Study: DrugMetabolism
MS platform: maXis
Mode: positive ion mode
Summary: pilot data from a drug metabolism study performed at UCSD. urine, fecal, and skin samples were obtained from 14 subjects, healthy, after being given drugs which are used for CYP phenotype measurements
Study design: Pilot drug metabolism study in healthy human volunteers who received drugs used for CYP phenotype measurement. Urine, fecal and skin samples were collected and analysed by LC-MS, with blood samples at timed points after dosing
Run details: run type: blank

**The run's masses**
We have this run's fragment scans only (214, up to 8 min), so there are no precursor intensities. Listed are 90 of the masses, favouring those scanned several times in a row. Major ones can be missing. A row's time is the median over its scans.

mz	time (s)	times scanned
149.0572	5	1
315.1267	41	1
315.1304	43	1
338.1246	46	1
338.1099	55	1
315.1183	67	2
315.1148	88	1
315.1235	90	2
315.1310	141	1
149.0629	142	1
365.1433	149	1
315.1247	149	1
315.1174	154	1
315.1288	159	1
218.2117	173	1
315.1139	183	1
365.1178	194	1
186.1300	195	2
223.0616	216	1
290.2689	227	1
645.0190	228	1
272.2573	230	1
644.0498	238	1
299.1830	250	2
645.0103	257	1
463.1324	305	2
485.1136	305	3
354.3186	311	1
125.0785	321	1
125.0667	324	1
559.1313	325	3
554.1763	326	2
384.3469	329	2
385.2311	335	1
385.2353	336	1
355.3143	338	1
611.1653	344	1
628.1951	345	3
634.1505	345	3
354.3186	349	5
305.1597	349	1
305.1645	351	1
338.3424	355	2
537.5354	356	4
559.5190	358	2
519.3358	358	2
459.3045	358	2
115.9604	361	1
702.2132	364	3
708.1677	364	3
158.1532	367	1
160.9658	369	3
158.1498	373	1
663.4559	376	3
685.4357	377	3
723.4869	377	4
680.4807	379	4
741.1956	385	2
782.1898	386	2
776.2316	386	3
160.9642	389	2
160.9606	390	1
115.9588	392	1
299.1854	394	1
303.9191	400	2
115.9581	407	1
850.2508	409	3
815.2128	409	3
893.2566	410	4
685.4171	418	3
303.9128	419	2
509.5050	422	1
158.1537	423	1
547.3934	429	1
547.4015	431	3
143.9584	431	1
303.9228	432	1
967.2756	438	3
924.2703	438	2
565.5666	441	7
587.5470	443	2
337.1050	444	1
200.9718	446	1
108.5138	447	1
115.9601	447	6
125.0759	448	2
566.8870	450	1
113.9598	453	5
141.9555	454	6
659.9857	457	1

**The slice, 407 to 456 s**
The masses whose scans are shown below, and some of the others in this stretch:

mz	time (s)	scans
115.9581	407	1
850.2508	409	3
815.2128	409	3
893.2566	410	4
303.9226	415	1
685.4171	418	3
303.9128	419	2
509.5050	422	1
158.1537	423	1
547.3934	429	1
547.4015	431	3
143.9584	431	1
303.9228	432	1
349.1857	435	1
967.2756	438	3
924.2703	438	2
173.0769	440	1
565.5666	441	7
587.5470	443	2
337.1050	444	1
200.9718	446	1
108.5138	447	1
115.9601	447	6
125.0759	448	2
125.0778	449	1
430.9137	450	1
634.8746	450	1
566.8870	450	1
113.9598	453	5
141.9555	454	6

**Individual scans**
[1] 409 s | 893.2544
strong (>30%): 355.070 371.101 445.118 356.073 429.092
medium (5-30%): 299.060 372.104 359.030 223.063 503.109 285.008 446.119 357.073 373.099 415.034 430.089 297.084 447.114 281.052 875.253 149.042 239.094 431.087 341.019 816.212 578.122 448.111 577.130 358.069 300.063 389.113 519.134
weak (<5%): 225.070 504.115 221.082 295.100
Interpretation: Reads as siloxane background ion. A better scan would help confirm this. (p = 0.93)

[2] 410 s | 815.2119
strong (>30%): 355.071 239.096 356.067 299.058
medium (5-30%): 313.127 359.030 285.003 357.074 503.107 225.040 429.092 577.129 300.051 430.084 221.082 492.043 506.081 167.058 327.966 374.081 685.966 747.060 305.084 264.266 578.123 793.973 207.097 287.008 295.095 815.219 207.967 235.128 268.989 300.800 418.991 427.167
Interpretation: Reads as siloxane background ion. A better scan would help confirm this. (p = 0.93)

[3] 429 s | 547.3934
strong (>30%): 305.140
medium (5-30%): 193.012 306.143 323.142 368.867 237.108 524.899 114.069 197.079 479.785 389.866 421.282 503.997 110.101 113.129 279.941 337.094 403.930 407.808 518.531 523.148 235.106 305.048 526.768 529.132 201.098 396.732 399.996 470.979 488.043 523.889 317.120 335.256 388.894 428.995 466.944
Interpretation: [M+H]+ of C33H54O6; a weak lead is Tris(2-ethylhexyl)trimellitate, CCCCC(CC)COC(=O)c1ccc(C(=O)OCC(CC)CCCC)c(C(=O)OCC(CC)CCCC)c1 or something close to it. A better scan would help confirm this. (p = 0.53).
Assigned peaks:
- 335.256 = C21H35O3+
- 305.140 = C17H21O5+
- 197.079 = C10H13O4+
- 193.012 = C9H5O5+
Possible structures for C33H54O6 [M+H]+ (probability):
- Tris(2-ethylhexyl)trimellitate, CCCCC(CC)COC(=O)c1ccc(C(=O)OCC(CC)CCCC)c(C(=O)OCC(CC)CCCC)c1, p=0.29
- trioctyl benzene-1,2,4-tricarboxylate, CCCCCCCCOC(=O)c1ccc(C(=O)OCCCCCCCC)c(C(=O)OCCCCCCCC)c1, p=0.16
- CCCCCC(C)COC(=O)c1ccc(C(=O)OCCC(C)CCCC)c(C(=O)OCCCCC(C)CC)c1, p=0.03
- not listed, p=0.52

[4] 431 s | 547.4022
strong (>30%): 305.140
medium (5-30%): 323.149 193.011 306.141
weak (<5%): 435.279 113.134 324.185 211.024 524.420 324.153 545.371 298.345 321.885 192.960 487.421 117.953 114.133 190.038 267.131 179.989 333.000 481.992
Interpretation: [M+H]+ of C33H54O6; a weak lead is Tris(2-ethylhexyl)trimellitate, CCCCC(CC)COC(=O)c1ccc(C(=O)OCC(CC)CCCC)c(C(=O)OCC(CC)CCCC)c1 or something close to it. A better scan would help confirm this. (p = 0.52).
Assigned peaks:
- 323.149 = C17H23O6+
- 305.140 = C17H21O5+
- 193.011 = C9H5O5+
- 113.134 = C8H17+
Possible structures for C33H54O6 [M+H]+ (probability):
- Tris(2-ethylhexyl)trimellitate, CCCCC(CC)COC(=O)c1ccc(C(=O)OCC(CC)CCCC)c(C(=O)OCC(CC)CCCC)c1, p=0.37
- trioctyl benzene-1,2,4-tricarboxylate, CCCCCCCCOC(=O)c1ccc(C(=O)OCCCCCCCC)c(C(=O)OCCCCCCCC)c1, p=0.19
- tris(2-methylheptyl) benzene-1,2,4-tricarboxylate, CCCCCC(C)COC(=O)c1ccc(C(=O)OCC(C)CCCCC)c(C(=O)OCC(C)CCCCC)c1, p=0.08
- CCCCCC(C)COC(=O)c1ccc(C(=O)OCCC(C)CCCC)c(C(=O)OCCCCC(C)CC)c1, p=0.03
- not listed, p=0.33

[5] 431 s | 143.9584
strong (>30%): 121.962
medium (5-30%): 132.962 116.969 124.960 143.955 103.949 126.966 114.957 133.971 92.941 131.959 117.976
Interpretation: Reads as inorganic or metal-containing ion. (p = 0.80)

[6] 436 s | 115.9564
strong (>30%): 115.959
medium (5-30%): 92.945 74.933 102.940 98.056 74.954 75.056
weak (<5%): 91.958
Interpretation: Reads as inorganic or metal-containing ion. A better scan would help confirm this. (p = 0.76)

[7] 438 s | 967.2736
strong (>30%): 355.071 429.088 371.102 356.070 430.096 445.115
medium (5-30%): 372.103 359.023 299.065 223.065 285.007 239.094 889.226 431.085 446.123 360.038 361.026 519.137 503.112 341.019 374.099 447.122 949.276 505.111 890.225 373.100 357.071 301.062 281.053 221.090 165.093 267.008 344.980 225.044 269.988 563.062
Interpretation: Reads as siloxane background ion. (p = 0.95)

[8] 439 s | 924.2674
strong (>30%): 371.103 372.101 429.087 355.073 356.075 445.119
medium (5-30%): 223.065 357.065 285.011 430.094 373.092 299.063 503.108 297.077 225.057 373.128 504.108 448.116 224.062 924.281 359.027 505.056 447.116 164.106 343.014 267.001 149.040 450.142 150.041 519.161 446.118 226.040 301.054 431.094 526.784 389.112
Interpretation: Reads as siloxane background ion. A better scan would help confirm this. (p = 0.93)

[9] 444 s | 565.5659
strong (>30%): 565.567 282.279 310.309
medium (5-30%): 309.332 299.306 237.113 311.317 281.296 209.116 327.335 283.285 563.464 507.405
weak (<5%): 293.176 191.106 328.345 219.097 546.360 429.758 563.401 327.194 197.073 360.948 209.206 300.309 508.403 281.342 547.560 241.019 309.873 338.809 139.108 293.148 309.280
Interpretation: [M+H]+ of C36H72N2O2; a weak lead is N-[2-(hexadecanoylamino)ethyl]octadecanamide, CCCCCCCCCCCCCCCCCC(=O)NCCNC(=O)CCCCCCCCCCCCCCC or something close to it. (p = 0.69).
Assigned peaks:
- 565.567 = C36H73N2O2+ (precursor)
- 327.335 = C20H43N2O+
- 310.309 = C20H40NO+
- 299.306 = C18H39N2O+
- 282.279 = C18H36NO+
- 281.296 = C18H37N2+

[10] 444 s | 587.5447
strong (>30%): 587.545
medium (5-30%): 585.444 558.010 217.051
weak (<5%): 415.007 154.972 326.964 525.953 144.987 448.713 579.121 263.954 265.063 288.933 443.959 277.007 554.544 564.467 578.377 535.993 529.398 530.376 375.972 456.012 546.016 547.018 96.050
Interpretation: Elutes with scan 9, and together they fit one molecule, C36H72N2O2, as [M+H]+ there and [M+Na]+ here. The ion is then C36H72N2NaO2+.

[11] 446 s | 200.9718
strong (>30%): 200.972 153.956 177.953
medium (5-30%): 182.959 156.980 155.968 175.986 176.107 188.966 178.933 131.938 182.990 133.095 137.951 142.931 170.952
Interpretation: Reads as inorganic or metal-containing ion. A better scan would help confirm this. (p = 0.78)

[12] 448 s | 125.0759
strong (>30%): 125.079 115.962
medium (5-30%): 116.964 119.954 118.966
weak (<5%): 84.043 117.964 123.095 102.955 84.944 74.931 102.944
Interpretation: Reads as inorganic or metal-containing ion. A better scan would help confirm this. (p = 0.78)

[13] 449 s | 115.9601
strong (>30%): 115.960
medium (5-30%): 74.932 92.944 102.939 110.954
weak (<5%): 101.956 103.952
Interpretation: Reads as inorganic or metal-containing ion. (p = 0.80)

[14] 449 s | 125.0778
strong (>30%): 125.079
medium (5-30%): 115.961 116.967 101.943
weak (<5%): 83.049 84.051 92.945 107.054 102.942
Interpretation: Reads as inorganic or metal-containing ion. (p = 0.80)

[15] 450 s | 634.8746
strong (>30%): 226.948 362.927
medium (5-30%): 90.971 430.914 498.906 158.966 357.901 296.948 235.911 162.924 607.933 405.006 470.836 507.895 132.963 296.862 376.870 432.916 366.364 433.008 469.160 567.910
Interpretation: Reads as salt cluster ion. (p = 0.80)

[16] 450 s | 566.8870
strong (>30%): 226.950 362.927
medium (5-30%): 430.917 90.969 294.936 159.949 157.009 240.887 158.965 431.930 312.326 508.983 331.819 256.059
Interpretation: Reads as salt cluster ion. (p = 0.80)

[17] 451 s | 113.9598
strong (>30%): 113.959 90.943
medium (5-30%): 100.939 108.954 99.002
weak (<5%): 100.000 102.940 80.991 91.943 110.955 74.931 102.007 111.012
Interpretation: Reads as inorganic or metal-containing ion. A better scan would help confirm this. (p = 0.77)

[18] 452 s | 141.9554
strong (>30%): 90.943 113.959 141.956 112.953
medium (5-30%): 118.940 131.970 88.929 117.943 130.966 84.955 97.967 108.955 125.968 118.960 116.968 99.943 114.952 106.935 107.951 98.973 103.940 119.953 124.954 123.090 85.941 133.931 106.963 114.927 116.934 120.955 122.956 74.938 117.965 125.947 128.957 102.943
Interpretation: Reads as inorganic or metal-containing ion. A better scan would help confirm this. (p = 0.78)

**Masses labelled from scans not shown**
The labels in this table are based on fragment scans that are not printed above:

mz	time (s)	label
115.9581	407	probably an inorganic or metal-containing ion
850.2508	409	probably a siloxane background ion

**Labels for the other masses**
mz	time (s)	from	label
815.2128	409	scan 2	probably a siloxane background ion
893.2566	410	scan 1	probably a siloxane background ion
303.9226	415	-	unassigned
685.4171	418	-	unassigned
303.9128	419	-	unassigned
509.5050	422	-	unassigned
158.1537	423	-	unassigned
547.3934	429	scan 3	tentatively Tris(2-ethylhexyl)trimellitate or an isomer, C33H54O6 [M+H]+, usually a lab contaminant
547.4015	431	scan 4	tentatively Tris(2-ethylhexyl)trimellitate or an isomer, C33H54O6 [M+H]+, usually a lab contaminant
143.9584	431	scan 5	probably an inorganic or metal-containing ion
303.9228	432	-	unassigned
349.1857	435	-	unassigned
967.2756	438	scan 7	probably a siloxane background ion
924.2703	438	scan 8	probably a siloxane background ion
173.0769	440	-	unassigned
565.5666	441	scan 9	tentatively N-[2-(hexadecanoylamino)ethyl]octadecanamide or an isomer, C36H72N2O2 [M+H]+, usually a lab contaminant
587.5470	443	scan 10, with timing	probably [M+Na]+ of the molecule that gives 565.5666 (tentatively N-[2-(hexadecanoylamino)ethyl]octadecanamide or an isomer), usually a lab contaminant
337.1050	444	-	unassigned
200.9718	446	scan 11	probably an inorganic or metal-containing ion
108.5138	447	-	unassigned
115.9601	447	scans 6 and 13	probably an inorganic or metal-containing ion
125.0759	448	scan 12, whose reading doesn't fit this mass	unassigned
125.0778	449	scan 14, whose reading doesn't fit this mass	unassigned
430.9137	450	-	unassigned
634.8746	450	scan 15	probably a salt cluster ion
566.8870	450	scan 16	probably a salt cluster ion
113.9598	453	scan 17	probably an inorganic or metal-containing ion
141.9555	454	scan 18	probably an inorganic or metal-containing ion

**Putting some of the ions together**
- At 441 s, 2 masses probably come from one molecule, tentatively N-[2-(hexadecanoylamino)ethyl]octadecanamide or an isomer (C36H72N2O2), usually a lab contaminant: 565.5666 [M+H]+ and 587.5470 [M+Na]+.